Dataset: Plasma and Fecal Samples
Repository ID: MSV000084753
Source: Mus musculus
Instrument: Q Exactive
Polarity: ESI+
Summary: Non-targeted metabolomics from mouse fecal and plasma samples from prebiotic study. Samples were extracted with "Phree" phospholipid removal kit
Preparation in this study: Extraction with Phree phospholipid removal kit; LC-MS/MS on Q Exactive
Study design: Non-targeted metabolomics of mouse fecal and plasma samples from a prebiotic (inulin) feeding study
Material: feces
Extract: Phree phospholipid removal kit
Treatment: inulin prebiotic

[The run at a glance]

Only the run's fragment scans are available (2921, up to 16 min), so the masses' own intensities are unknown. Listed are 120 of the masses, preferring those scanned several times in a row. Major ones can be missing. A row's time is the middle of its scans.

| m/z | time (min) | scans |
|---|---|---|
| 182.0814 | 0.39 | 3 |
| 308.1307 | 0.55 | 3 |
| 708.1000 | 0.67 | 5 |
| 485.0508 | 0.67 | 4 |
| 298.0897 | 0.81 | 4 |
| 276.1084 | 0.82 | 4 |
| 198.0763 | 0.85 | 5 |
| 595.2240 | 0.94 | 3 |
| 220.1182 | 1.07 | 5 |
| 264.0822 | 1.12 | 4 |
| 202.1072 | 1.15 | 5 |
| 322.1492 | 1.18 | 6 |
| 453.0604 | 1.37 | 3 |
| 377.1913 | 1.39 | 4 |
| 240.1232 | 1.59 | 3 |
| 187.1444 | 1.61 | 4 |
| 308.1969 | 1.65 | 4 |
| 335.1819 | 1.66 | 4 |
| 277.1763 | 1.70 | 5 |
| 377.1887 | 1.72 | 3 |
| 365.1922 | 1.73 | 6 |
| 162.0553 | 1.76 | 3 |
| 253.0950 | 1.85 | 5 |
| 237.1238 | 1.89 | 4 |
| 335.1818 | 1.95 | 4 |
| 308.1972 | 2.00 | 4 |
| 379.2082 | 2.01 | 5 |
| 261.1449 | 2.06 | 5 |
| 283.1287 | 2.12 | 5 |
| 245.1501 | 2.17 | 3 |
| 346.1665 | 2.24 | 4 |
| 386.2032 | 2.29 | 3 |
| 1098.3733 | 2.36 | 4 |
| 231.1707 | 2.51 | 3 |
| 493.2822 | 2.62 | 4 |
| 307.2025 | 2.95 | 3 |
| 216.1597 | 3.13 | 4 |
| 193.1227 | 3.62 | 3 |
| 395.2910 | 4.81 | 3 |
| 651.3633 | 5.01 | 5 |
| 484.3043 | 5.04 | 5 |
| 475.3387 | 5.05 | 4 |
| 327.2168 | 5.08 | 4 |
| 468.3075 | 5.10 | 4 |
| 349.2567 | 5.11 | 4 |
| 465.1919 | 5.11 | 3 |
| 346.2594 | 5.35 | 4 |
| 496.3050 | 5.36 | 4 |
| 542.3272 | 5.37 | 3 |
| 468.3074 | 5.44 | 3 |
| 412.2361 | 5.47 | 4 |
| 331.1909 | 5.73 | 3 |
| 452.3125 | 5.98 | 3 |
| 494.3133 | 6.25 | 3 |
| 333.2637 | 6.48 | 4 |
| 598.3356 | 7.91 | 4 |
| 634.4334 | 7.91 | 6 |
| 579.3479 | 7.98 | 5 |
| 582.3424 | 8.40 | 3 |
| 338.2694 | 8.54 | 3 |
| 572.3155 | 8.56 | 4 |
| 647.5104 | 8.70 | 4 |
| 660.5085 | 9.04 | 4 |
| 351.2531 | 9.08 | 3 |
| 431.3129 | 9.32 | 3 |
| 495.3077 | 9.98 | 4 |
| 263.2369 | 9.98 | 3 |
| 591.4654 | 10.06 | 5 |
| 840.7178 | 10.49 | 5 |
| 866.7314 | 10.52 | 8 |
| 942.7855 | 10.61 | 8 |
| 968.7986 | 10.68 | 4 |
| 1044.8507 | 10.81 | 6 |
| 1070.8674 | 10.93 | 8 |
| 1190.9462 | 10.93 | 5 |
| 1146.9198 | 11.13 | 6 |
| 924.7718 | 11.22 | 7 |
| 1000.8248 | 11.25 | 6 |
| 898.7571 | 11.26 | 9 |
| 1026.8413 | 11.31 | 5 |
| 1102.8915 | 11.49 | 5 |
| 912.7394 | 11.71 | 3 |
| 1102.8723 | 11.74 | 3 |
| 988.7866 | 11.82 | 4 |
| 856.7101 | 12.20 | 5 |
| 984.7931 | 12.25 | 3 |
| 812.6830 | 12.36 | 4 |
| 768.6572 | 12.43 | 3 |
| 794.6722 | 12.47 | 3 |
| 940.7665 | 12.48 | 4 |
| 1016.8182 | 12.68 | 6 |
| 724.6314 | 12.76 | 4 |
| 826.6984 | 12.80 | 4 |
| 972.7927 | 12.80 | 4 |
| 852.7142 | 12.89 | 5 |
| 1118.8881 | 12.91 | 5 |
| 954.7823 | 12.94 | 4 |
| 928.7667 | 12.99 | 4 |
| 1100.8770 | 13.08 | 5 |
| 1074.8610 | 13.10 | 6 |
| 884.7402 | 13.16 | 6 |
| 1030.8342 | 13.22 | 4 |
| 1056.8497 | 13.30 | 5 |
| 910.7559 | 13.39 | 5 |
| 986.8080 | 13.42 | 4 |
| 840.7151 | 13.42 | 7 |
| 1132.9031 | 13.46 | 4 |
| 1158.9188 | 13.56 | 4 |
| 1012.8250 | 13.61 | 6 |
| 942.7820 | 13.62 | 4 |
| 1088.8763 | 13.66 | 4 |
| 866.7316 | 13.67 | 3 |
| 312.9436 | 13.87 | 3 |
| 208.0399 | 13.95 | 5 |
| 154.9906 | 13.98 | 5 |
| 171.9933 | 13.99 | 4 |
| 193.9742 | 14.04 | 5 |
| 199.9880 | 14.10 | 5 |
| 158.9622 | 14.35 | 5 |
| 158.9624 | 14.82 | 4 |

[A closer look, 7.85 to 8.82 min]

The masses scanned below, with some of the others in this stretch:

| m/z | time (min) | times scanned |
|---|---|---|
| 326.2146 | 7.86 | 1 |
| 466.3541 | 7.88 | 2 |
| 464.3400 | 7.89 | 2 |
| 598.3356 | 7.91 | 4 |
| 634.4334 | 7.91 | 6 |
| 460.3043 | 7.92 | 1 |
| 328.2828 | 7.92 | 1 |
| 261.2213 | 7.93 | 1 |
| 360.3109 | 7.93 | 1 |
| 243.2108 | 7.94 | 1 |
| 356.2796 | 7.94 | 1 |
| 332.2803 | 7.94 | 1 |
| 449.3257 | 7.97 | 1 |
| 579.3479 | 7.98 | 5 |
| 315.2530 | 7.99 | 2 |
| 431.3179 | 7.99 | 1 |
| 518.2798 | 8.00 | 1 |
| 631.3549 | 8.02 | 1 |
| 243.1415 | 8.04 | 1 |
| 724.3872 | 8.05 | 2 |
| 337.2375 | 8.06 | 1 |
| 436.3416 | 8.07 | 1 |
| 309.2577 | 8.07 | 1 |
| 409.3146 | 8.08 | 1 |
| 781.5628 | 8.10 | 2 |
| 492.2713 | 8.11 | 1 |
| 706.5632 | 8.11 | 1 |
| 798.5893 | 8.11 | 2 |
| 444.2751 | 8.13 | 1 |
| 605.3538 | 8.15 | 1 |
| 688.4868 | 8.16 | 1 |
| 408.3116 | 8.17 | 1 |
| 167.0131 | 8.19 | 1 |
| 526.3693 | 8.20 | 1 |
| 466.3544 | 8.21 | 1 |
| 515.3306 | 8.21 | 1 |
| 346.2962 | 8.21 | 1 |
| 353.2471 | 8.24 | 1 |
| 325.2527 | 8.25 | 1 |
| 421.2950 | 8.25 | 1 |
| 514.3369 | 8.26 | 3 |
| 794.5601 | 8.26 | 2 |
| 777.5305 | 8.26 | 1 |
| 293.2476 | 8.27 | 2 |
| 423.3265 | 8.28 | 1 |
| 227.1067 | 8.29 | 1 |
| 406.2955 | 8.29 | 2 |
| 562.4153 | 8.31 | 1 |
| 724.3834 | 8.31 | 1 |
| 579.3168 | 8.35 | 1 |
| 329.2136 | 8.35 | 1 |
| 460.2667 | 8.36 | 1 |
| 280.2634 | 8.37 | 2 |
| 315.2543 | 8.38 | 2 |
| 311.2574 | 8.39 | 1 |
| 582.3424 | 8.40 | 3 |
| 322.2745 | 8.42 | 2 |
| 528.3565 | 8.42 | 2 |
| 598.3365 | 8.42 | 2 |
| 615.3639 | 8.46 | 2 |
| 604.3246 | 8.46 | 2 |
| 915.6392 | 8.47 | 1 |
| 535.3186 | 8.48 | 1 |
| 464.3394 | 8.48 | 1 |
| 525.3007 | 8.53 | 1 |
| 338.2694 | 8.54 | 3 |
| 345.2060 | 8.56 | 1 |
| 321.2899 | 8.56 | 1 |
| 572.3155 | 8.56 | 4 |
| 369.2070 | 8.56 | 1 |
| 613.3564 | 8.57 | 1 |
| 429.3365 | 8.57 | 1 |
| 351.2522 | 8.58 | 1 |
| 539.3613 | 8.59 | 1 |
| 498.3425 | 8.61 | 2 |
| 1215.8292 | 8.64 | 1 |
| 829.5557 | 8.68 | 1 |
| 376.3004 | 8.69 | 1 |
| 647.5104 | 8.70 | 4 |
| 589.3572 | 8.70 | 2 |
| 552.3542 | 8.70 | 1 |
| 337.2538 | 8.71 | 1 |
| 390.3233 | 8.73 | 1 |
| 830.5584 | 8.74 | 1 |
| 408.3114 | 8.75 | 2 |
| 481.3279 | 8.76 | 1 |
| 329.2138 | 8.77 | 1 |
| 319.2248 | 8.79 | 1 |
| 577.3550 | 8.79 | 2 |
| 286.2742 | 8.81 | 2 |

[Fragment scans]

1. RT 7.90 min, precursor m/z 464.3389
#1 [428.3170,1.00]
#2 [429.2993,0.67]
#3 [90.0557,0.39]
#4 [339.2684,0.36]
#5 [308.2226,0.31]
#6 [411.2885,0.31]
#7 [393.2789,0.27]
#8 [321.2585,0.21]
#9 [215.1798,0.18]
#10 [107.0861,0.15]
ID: Ion formula C27H46NO5+; adduct and structure open. (p = 1.00). Class: Steroids and steroid derivatives.
Peak assignments:
- 429.2993: C27H41O4+ (H2O + NH3 lost)
- 428.3170: C27H42NO3+ (2 H2O lost)
- 411.2885: C27H39O3+ (2 H2O + NH3 lost)
- 393.2789: C27H37O2+
- 339.2684: C24H35O+
- 321.2585: C24H33+
- 308.2226: C18H30NO3+
- 215.1798: C16H23+
- 107.0861: C8H11+
- 90.0557: C3H8NO2+

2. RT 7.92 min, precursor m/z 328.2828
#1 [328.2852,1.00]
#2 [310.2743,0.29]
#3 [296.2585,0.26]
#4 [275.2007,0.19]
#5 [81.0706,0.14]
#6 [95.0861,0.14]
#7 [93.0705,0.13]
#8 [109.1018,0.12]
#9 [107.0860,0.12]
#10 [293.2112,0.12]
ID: Ion formula C19H38NO3+; adduct and structure open. (p = 0.99).
Peak assignments:
- 328.2852: precursor
- 310.2743: C19H36NO2+ (H2O lost)
- 296.2585: C18H34NO2+ (CH4O lost)
- 109.1018: C8H13+
- 107.0860: C8H11+
- 95.0861: C7H11+
- 93.0705: C7H9+
- 81.0706: C6H9+

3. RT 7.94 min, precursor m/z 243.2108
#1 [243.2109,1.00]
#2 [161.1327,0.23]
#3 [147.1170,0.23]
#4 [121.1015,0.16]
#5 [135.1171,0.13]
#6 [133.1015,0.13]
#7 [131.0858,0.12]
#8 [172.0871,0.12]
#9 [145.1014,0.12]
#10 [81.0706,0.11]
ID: Ion formula C18H27+; adduct and structure open. (p = 1.00).
Peak assignments:
- 243.2109: precursor
- 161.1327: C12H17+ (C6H10 lost)
- 147.1170: C11H15+ (C7H12 lost)
- 145.1014: C11H13+ (C7H14 lost)
- 135.1171: C10H15+
- 133.1015: C10H13+
- 131.0858: C10H11+
- 121.1015: C9H13+
- 81.0706: C6H9+

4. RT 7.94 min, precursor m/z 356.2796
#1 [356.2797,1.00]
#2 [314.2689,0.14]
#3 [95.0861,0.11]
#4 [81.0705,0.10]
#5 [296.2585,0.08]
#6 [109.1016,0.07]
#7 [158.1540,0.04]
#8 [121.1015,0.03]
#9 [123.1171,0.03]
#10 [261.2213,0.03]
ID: Ion formula C20H38NO4+; adduct and structure open. (p = 0.99).
Peak assignments:
- 356.2797: precursor
- 314.2689: C18H36NO3+ (C2H2O lost)
- 296.2585: C18H34NO2+ (C2H4O2 lost)
- 261.2213: C18H29O+
- 158.1540: C9H20NO+
- 123.1171: C9H15+
- 121.1015: C9H13+
- 109.1016: C8H13+
- 95.0861: C7H11+
- 81.0705: C6H9+

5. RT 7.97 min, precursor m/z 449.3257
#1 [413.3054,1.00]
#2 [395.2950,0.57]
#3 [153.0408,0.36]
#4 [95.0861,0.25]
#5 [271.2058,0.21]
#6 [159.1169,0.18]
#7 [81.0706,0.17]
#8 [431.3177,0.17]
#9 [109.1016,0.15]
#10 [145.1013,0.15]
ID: Ion formula C27H45O5+; adduct and structure open. (p = 1.00). Class: Steroids and steroid derivatives.
Peak assignments:
- 431.3177: C27H43O4+ (H2O lost)
- 413.3054: C27H41O3+ (2 H2O lost)
- 395.2950: C27H39O2+ (3 H2O lost)
- 271.2058: C19H27O+
- 159.1169: C12H15+
- 145.1013: C11H13+
- 109.1016: C8H13+
- 95.0861: C7H11+
- 81.0706: C6H9+

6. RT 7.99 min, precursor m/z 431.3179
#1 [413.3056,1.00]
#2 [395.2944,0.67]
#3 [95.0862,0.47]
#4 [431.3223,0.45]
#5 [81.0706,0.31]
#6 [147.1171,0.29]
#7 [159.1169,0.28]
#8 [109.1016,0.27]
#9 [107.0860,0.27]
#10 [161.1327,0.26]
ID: Ion formula C27H43O4+; adduct and structure open. (p = 1.00). Class: Steroids and steroid derivatives.
Peak assignments:
- 413.3056: C27H41O3+ (H2O lost)
- 395.2944: C27H39O2+ (2 H2O lost)
- 161.1327: C12H17+
- 159.1169: C12H15+
- 147.1171: C11H15+
- 109.1016: C8H13+
- 107.0860: C8H11+
- 95.0862: C7H11+
- 81.0706: C6H9+

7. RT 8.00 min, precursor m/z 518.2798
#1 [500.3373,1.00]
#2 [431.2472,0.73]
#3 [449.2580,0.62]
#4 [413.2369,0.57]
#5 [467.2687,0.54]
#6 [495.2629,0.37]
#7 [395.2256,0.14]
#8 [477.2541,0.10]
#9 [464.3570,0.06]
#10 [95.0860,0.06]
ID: Low-mass fragments fit 95.0860 C7H11+.

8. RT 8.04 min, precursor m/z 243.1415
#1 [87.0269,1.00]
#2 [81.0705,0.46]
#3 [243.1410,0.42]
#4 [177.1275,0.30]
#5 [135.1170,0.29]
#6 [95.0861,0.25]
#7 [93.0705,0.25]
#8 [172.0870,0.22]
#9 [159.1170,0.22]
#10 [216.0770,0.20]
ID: Ion formula C13H23O2S+; adduct and structure open. (p = 0.96).
Peak assignments:
- 243.1410: precursor
- 177.1275: C12H17O+
- 159.1170: C12H15+
- 135.1170: C10H15+
- 95.0861: C7H11+
- 93.0705: C7H9+
- 87.0269: C4H7S+
- 81.0705: C6H9+

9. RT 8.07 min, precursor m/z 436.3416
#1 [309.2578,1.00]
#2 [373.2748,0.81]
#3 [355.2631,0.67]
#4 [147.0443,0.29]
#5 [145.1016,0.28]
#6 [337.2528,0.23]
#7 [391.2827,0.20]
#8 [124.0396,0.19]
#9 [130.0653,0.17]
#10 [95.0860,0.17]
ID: Likely formula C26H42O4 ([M+NH4]+, ion C26H46NO4+). (p = 0.86). Class: Steroids and steroid derivatives.
Peak assignments:
- 373.2748: C24H37O3+
- 355.2631: C24H35O2+
- 337.2528: C24H33O+
- 309.2578: C23H33+
- 147.0443: C9H7O2+
- 145.1016: C11H13+
- 95.0860: C7H11+
Chance of each structure for C26H42O4 [M+NH4]+:
- CCOC(=O)CCC(C)C1CCC2C3CCC4CC(O)CCC4(C)C3CC(=O)C12C (in silico) (13%)
- COC(=O)CCC(C)C1CCC2C3CCC4CC(OC)CCC4(C)C3CC(=O)C12C (6%)
- something else (81%)

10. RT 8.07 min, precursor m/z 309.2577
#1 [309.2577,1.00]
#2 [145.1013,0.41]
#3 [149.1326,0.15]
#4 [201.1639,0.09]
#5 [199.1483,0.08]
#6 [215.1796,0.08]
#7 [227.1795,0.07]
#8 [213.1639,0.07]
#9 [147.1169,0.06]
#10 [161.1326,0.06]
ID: Ion formula C23H33+; adduct and structure open. Possibly formed in the source. (p = 0.97).
Peak assignments:
- 309.2577: precursor
- 227.1795: C17H23+ (C6H10 lost)
- 215.1796: C16H23+ (C7H10 lost)
- 213.1639: C16H21+ (C7H12 lost)
- 201.1639: C15H21+
- 199.1483: C15H19+
- 161.1326: C12H17+
- 149.1326: C11H17+
- 147.1169: C11H15+
- 145.1013: C11H13+

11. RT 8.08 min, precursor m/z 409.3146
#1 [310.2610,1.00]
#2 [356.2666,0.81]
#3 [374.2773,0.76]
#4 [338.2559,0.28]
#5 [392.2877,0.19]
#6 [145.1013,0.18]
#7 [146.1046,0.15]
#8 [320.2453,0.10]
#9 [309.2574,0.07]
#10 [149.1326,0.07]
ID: Tentative composition C24H42NO4+. The selected precursor is its M+1 isotope peak.

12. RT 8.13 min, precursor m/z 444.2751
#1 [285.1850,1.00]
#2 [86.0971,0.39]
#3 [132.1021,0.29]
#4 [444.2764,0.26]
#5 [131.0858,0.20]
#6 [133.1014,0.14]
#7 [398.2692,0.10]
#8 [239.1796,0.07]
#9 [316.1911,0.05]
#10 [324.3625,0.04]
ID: Likely formula C26H37NO5 ([M+H]+, ion C26H38NO5+). (p = 0.86). Class: Prenol lipids.
Peak assignments:
- 444.2764: precursor
- 398.2692: C25H36NO3+ (CH2O2 lost)
- 316.1911: C19H26NO3+
- 285.1850: C19H25O2+
- 239.1796: C18H23+
- 133.1014: C10H13+
- 132.1021: C6H14NO2+
- 131.0858: C10H11+
- 86.0971: C5H12N+
Chance of each structure for C26H37NO5 [M+H]+:
- CCC(C)C(NC(=O)C(C)c1ccc2c(c1)CCC1C(C)(C(=O)O)CCCC21C)C(=O)O (in silico) (10%)
- something else (90%)

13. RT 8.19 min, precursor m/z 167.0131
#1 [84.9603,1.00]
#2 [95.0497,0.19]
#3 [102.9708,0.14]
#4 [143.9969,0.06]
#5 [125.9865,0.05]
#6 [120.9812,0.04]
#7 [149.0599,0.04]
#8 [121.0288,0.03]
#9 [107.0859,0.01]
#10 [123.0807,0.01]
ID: Reads as inorganic or metal-containing ion. (p = 0.80)

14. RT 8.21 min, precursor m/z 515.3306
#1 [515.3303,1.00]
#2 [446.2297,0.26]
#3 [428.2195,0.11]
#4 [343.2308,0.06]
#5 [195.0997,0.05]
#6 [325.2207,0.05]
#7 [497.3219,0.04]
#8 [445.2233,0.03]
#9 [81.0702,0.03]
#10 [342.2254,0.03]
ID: Neutral losses: H2O to 497.3219. Low-mass fragments fit 81.0702 C6H9+.

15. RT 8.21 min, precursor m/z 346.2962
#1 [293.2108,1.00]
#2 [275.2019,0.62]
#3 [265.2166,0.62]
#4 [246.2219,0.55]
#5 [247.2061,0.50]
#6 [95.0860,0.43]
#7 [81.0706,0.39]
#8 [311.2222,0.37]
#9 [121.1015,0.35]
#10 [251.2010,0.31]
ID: Tentative composition C19H40NO4+. This scan alone may not settle the call. (p = 0.80).
Peak assignments:
- 265.2166: C17H29O2+
- 251.2010: C16H27O2+
- 247.2061: C17H27O+
- 246.2219: C17H28N+
- 121.1015: C9H13+
- 95.0860: C7H11+
- 81.0706: C6H9+

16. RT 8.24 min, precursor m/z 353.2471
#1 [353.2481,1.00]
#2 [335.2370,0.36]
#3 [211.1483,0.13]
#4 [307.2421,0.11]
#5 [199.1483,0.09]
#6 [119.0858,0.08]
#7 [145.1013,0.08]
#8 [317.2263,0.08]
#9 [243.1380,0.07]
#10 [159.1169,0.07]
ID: Ion formula C24H33O2+; adduct and structure open. (p = 1.00). Class: Steroids and steroid derivatives.
Peak assignments:
- 353.2481: precursor
- 335.2370: C24H31O+ (H2O lost)
- 317.2263: C24H29+ (2 H2O lost)
- 307.2421: C23H31+ (CH2O2 lost)
- 243.1380: C16H19O2+
- 211.1483: C16H19+
- 199.1483: C15H19+
- 159.1169: C12H15+
- 145.1013: C11H13+
- 119.0858: C9H11+

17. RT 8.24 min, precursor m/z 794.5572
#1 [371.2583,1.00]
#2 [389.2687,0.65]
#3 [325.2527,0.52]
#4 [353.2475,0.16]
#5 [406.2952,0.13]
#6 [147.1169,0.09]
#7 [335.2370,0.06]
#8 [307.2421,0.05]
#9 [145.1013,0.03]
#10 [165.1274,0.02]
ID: Tentatively 3,12-Diketocholanic acid, CC(CCC(=O)O)C1CCC2C3CCC4CC(=O)CCC4(C)C3CC(=O)C12C (C24H36O4, [2M+NH4]+). (p = 0.67). Class: Steroids and steroid derivatives. Another ion of the same compound would help confirm this.
Peak assignments:
- 406.2952: C24H40NO4+
- 389.2687: C24H37O4+
- 371.2583: C24H35O3+
- 353.2475: C24H33O2+
- 335.2370: C24H31O+
- 325.2527: C23H33O+
- 307.2421: C23H31+
- 147.1169: C11H15+

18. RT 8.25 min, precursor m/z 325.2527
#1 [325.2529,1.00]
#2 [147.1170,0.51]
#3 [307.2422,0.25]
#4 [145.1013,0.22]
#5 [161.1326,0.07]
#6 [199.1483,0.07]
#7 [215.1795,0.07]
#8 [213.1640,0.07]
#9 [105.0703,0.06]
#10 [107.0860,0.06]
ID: Ion formula C23H33O+; adduct and structure open. (p = 0.99).
Peak assignments:
- 325.2529: precursor
- 307.2422: C23H31+ (H2O lost)
- 215.1795: C16H23+
- 213.1640: C16H21+
- 199.1483: C15H19+
- 161.1326: C12H17+
- 147.1170: C11H15+
- 145.1013: C11H13+
- 107.0860: C8H11+
- 105.0703: C8H9+

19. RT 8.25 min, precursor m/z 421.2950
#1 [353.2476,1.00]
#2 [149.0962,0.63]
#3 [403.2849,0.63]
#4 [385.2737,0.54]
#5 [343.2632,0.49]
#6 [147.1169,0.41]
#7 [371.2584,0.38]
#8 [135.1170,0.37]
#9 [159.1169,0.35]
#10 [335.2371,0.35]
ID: Formula C25H40O5 ([M+H]+), rings plus double bonds: 6. No structure assigned.
Peak assignments:
- 403.2849: C25H39O4+ (H2O lost)
- 385.2737: C25H37O3+ (2 H2O lost)
- 371.2584: C24H35O3+
- 353.2476: C24H33O2+
- 343.2632: C23H35O2+ (C2H6O3 lost)
- 335.2371: C24H31O+
- 159.1169: C12H15+
- 149.0962: C10H13O+
- 147.1169: C11H15+
- 135.1170: C10H15+

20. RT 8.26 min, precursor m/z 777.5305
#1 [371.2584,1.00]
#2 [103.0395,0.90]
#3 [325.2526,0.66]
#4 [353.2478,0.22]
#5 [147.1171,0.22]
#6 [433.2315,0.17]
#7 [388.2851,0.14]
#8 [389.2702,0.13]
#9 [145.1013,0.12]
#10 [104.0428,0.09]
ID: Appears at about the same time as scan 17, and together they fit one molecule, C24H36O4, as [2M+NH4]+ there and [2M+H]+ here. That would make the ion C48H73O8+.
Peak assignments:
- 389.2702: C24H37O4+
- 371.2584: C24H35O3+
- 353.2478: C24H33O2+
- 325.2526: C23H33O+
- 147.1171: C11H15+
- 145.1013: C11H13+
- 103.0395: C4H7O3+

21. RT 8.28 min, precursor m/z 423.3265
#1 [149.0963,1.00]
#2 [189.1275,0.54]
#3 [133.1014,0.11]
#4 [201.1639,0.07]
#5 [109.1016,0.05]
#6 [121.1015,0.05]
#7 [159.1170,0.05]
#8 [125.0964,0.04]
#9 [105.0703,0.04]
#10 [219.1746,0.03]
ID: Ion formula C29H43O2+; adduct and structure open. (p = 0.99). Class: Prenol lipids.
Peak assignments:
- 201.1639: C15H21+
- 189.1275: C13H17O+
- 159.1170: C12H15+
- 149.0963: C10H13O+
- 133.1014: C10H13+
- 121.1015: C9H13+
- 109.1016: C8H13+

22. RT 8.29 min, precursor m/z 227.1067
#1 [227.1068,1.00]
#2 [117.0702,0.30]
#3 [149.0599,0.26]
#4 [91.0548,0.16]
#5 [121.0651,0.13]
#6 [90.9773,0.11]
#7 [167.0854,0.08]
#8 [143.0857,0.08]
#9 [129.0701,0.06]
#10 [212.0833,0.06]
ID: Ion formula C15H15O2+; adduct and structure open. (p = 1.00).
Peak assignments:
- 227.1068: precursor
- 212.0833: C14H12O2+•
- 167.0854: C13H11+ (C2H4O2 lost)
- 149.0599: C9H9O2+ (C6H6 lost)
- 143.0857: C11H11+ (C4H4O2 lost)
- 129.0701: C10H9+ (C5H6O2 lost)
- 121.0651: C8H9O+
- 117.0702: C9H9+
- 91.0548: C7H7+

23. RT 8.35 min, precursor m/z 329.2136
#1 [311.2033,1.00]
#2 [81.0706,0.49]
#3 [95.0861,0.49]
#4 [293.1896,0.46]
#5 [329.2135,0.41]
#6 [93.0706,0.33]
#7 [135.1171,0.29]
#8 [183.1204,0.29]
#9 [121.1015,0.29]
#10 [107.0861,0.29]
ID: Tentative composition C18H33O3S+. (p = 0.76).
Peak assignments:
- 329.2135: precursor
- 311.2033: C18H31O2S+ (H2O lost)
- 183.1204: C11H19S+
- 135.1171: C10H15+
- 121.1015: C9H13+
- 107.0861: C8H11+
- 95.0861: C7H11+
- 93.0706: C7H9+
- 81.0706: C6H9+

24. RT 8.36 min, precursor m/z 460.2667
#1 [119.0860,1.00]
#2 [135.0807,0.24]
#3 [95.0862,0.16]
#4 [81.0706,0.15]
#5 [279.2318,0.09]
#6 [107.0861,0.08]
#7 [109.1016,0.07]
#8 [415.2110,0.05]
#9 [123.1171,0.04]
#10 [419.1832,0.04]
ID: C25H35N5NaO2+ fits the precursor's mass; [M+Na]+ of C25H35N5O2. Structure not assigned.
Peak assignments:
- 415.2110: C23H28N4NaO2+ (C2H7N lost)
- 279.2318: C18H31O2+
- 135.0807: C9H11O+
- 123.1171: C9H15+
- 119.0860: C9H11+
- 109.1016: C8H13+
- 107.0861: C8H11+
- 95.0862: C7H11+
- 81.0706: C6H9+

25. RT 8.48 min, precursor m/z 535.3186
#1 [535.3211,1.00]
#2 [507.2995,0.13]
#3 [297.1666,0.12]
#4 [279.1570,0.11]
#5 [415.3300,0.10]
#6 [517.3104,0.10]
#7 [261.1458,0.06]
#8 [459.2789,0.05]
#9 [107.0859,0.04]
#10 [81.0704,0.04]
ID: Neutral losses: H2O to 517.3104. Low-mass fragments fit 107.0859 C8H11+, 81.0704 C6H9+.

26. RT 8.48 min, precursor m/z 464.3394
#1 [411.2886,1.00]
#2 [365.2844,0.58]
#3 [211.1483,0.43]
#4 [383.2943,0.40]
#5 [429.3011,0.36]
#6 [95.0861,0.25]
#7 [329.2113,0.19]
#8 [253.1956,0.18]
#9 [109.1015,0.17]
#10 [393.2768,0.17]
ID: Likely formula C27H42O5 ([M+NH4]+, ion C27H46NO5+). (p = 0.99). Class: Steroids and steroid derivatives.
Peak assignments:
- 429.3011: C27H41O4+ (H2O + NH3 lost)
- 411.2886: C27H39O3+ (2 H2O + NH3 lost)
- 383.2943: C26H39O2+
- 365.2844: C26H37O+
- 253.1956: C19H25+
- 211.1483: C16H19+
- 109.1015: C8H13+
- 95.0861: C7H11+

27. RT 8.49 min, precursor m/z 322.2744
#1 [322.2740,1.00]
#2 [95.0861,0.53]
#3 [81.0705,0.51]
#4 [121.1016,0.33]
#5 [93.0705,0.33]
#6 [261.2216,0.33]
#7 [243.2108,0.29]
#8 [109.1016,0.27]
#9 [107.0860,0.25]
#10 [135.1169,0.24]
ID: A weak lead: NAE 18:3, C20H35NO2, [M+H]+. (p = 0.57).
Peak assignments:
- 322.2740: precursor
- 261.2216: C18H29O+ (C2H7NO lost)
- 243.2108: C18H27+
- 135.1169: C10H15+
- 121.1016: C9H13+
- 109.1016: C8H13+
- 107.0860: C8H11+
- 95.0861: C7H11+
- 93.0705: C7H9+
- 81.0705: C6H9+

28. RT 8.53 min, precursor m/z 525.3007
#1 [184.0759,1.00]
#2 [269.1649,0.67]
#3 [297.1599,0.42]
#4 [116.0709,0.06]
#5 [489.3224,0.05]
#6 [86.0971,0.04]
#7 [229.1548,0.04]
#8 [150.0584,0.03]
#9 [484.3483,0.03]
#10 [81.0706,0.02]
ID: Low-mass fragments fit 116.0709 C5H10NO2+. Ranked ion formulas (unconfirmed): C27H45N2O6S+, score 0.12.

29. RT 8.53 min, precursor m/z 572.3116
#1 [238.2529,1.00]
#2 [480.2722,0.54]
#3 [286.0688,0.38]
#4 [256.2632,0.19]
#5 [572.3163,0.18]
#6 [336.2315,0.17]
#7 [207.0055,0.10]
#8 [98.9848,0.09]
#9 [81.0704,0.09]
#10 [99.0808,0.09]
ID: Low-mass fragments fit 99.0808 C6H11O+, 81.0704 C6H9+.

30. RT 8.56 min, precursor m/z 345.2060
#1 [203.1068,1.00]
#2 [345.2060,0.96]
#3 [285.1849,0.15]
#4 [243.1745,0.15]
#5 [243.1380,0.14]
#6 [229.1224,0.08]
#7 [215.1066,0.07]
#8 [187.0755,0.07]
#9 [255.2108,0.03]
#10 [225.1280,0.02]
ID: Likely formula C21H28O4 ([M+H]+, ion C21H29O4+). (p = 0.98). Class: Prenol lipids.
Peak assignments:
- 345.2060: precursor
- 285.1849: C19H25O2+ (C2H4O2 lost)
- 243.1745: C17H23O+
- 243.1380: C16H19O2+
- 229.1224: C15H17O2+
- 215.1066: C14H15O2+
- 203.1068: C13H15O2+
- 187.0755: C12H11O2+
Chance of each structure for C21H28O4 [M+H]+:
- COC(=O)C1(C)CCCC2(C)c3cc(O)c(C(C)C)cc3C(=O)CC12 (13%)
- COC(=O)C1(C)CCCC2(C)c3cc(OC)c(C(C)=O)cc3CCC12 (10%)
- COC(=O)C1(C)CCCC2(C)c3ccc(C(C)C)cc3OC(=O)CC12 (5%)
- something else (72%)

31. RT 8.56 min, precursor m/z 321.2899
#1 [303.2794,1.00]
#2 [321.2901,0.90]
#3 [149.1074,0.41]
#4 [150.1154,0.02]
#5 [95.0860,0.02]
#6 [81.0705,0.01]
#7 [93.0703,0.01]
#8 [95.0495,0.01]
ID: Ion formula C20H37N2O+; adduct and structure open. (p = 1.00).
Peak assignments:
- 321.2901: precursor
- 303.2794: C20H35N2+ (H2O lost)
- 149.1074: C9H13N2+

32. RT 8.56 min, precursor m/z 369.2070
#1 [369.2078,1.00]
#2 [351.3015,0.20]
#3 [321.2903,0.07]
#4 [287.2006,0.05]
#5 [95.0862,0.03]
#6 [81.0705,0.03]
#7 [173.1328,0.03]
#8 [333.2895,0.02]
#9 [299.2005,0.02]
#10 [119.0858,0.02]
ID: Low-mass fragments fit 173.1328 C13H17+, 119.0858 C9H11+, 95.0862 C7H11+, 81.0705 C6H9+.

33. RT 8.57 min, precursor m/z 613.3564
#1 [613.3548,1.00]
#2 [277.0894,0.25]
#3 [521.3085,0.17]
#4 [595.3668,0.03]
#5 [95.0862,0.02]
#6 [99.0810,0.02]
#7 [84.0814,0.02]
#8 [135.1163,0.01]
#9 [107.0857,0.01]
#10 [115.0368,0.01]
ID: Low-mass fragments fit 107.0857 C8H11+, 99.0810 C6H11O+, 95.0862 C7H11+, 84.0814 C5H10N+.

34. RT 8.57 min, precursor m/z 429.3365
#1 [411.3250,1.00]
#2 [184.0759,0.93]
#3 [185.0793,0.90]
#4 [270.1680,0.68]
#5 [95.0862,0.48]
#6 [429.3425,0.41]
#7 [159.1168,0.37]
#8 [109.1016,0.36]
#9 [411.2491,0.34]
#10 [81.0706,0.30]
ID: Low-mass fragments fit 159.1168 C12H15+, 109.1016 C8H13+, 95.0862 C7H11+, 81.0706 C6H9+.

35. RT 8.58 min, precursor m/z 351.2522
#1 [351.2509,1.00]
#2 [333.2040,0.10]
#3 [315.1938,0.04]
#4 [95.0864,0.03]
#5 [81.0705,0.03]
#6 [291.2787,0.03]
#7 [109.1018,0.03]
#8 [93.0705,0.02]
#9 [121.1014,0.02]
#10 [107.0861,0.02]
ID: Tentative composition C19H36NaO4+. Another ion of the same compound would help confirm this. (p = 0.77).
Peak assignments:
- 351.2509: precursor
- 121.1014: C9H13+
- 109.1018: C8H13+
- 107.0861: C8H11+
- 95.0864: C7H11+
- 93.0705: C7H9+
- 81.0705: C6H9+

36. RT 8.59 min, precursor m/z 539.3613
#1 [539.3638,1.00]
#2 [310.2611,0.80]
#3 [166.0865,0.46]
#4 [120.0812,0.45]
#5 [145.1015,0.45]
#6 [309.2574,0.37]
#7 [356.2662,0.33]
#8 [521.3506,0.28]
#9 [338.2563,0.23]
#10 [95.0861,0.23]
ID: Neutral losses: H2O to 521.3506. Low-mass fragments fit 145.1015 C11H13+, 120.0812 C8H10N+, 95.0861 C7H11+. Often a marker: 120.0812 (phenylalanine immonium); isomers are possible. Ranked ion formulas (unconfirmed): C29H52N2O5P+, score 0.16.

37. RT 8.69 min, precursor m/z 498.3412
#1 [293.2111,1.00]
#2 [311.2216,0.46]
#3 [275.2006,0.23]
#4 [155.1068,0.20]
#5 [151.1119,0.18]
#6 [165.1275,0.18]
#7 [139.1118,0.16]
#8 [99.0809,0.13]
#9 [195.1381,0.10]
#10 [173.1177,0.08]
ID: Tentative composition C27H48NO7+. (p = 0.89).
Peak assignments:
- 311.2216: C18H31O4+
- 293.2111: C18H29O3+
- 275.2006: C18H27O2+
- 195.1381: C12H19O2+
- 173.1177: C9H17O3+
- 165.1275: C11H17O+
- 155.1068: C9H15O2+
- 151.1119: C10H15O+
- 139.1118: C9H15O+
- 99.0809: C6H11O+

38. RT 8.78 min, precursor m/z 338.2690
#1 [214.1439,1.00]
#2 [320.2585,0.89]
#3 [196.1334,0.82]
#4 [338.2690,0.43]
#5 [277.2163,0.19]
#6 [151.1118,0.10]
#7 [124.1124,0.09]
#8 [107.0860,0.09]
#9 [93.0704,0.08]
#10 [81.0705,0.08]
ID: A weak lead: NAE 18:3;O, C20H35NO3, [M+H]+. (p = 0.64).
Peak assignments:
- 338.2690: precursor
- 320.2585: C20H34NO2+ (H2O lost)
- 277.2163: C18H29O2+ (C2H7NO lost)
- 214.1439: C11H20NO3+
- 196.1334: C11H18NO2+
- 151.1118: C10H15O+
- 124.1124: C8H14N+
- 107.0860: C8H11+
- 93.0704: C7H9+
- 81.0705: C6H9+

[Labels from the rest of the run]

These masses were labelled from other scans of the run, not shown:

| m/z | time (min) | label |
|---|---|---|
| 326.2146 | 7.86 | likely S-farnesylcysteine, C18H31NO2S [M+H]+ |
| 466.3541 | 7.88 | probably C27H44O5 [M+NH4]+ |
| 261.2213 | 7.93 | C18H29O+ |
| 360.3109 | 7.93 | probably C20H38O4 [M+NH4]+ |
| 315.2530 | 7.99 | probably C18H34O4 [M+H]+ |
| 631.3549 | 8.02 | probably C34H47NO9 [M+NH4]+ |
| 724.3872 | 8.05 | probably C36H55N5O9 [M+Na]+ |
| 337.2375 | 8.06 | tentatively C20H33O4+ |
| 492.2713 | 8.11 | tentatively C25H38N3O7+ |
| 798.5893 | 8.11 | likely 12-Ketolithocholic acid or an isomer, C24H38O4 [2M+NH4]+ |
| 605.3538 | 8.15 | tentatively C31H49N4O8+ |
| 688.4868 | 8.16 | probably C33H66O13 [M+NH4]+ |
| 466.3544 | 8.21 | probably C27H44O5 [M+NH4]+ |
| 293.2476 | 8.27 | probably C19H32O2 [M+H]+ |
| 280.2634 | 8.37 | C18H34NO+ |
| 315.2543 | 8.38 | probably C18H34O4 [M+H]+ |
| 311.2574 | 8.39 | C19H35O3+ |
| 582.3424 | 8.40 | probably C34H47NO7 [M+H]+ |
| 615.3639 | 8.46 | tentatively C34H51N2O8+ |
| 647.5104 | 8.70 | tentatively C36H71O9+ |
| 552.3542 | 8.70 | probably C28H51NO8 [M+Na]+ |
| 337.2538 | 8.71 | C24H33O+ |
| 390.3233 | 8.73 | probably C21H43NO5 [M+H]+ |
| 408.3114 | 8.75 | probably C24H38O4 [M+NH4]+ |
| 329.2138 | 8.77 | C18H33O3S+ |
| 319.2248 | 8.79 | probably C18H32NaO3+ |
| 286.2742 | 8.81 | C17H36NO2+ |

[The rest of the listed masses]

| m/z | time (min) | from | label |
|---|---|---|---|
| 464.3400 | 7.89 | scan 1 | C27H46NO5+ |
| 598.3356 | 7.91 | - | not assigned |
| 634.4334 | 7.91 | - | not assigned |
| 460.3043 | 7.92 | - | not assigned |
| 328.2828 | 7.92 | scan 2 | C19H38NO3+ |
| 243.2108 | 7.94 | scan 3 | C18H27+ |
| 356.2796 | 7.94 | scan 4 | C20H38NO4+ |
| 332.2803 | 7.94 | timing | probably [M+NH4]+ of the molecule that gives 315.2530 (C18H34O4) |
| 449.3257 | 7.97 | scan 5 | C27H45O5+ |
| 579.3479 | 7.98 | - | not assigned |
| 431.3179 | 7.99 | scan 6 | C27H43O4+ |
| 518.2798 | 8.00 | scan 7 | not assigned |
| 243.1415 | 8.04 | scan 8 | C13H23O2S+ |
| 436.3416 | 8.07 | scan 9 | probably C26H42O4 [M+NH4]+ |
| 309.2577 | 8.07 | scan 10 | probably C23H33+ |
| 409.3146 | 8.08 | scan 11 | perhaps an isotope peak of C24H42NO4+ |
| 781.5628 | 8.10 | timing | probably [2M+H]+ of the molecule that gives 798.5893 (likely 12-Ketolithocholic acid or an isomer) |
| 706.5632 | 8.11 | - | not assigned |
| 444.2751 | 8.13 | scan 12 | probably C26H37NO5 [M+H]+ |
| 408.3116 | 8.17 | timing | probably [M+NH4]+ of the molecule that gives 798.5893 (likely 12-Ketolithocholic acid or an isomer) |
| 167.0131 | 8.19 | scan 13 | probably an inorganic or metal-containing ion |
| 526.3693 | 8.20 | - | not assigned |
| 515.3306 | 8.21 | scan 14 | not assigned |
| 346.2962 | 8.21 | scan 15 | tentatively C19H40NO4+ |
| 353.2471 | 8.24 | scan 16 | C24H33O2+ |
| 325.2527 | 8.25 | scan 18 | C23H33O+ |
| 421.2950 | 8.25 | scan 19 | probably C25H40O5 [M+H]+ |
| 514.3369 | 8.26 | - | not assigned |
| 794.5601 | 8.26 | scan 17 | tentatively 3,12-Diketocholanic acid, C24H36O4 [2M+NH4]+ |
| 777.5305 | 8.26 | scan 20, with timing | probably [2M+H]+ of the molecule that gives 794.5601 (tentatively 3,12-Diketocholanic acid) |
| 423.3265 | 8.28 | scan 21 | C29H43O2+ |
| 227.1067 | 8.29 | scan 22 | C15H15O2+ |
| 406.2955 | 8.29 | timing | probably [M+NH4]+ of the molecule that gives 794.5601 (tentatively 3,12-Diketocholanic acid) |
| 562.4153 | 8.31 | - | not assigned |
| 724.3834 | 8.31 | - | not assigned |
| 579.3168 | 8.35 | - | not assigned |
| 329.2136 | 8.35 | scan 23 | tentatively C18H33O3S+ |
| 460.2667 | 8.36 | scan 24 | probably C25H35N5O2 [M+Na]+ |
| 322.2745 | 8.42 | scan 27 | tentatively NAE 18:3, C20H35NO2 [M+H]+ |
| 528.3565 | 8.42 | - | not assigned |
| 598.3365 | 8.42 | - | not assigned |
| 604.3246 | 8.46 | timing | probably [M+Na]+ of the molecule that gives 582.3424 (C34H47NO7) |
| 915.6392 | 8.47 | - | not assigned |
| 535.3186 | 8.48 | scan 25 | not assigned |
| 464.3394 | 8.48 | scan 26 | probably C27H42O5 [M+NH4]+ |
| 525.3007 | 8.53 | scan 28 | not assigned |
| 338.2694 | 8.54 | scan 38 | tentatively NAE 18:3;O, C20H35NO3 [M+H]+ |
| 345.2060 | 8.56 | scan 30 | probably C21H28O4 [M+H]+ |
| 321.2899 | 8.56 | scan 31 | C20H37N2O+ |
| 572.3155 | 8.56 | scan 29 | not assigned |
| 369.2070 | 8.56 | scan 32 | not assigned |
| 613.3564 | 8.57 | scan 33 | not assigned |
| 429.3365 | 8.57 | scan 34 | not assigned |
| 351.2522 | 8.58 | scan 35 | tentatively C19H36NaO4+ |
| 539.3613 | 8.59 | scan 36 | not assigned |
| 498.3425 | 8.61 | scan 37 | tentatively C27H48NO7+ |
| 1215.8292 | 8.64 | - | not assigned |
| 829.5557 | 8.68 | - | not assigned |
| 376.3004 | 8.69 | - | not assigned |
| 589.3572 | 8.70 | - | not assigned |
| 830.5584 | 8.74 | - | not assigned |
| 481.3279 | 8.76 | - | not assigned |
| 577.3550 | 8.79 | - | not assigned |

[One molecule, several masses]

- At 7.99 min, 2 masses probably come from one molecule, C18H34O4: 315.2530 [M+H]+ and 332.2803 [M+NH4]+.
- At 8.11 min, 3 masses probably come from one molecule, likely 12-Ketolithocholic acid or an isomer (C24H38O4): 798.5893 [2M+NH4]+, 408.3116 [M+NH4]+ and 781.5628 [2M+H]+.
- At 8.26 min, 3 masses probably come from one molecule, tentatively 3,12-Diketocholanic acid (C24H36O4): 794.5601 [2M+NH4]+, 406.2955 [M+NH4]+ and 777.5305 [2M+H]+.
- At 8.40 min, 2 masses probably come from one molecule, C34H47NO7: 582.3424 [M+H]+ and 604.3246 [M+Na]+.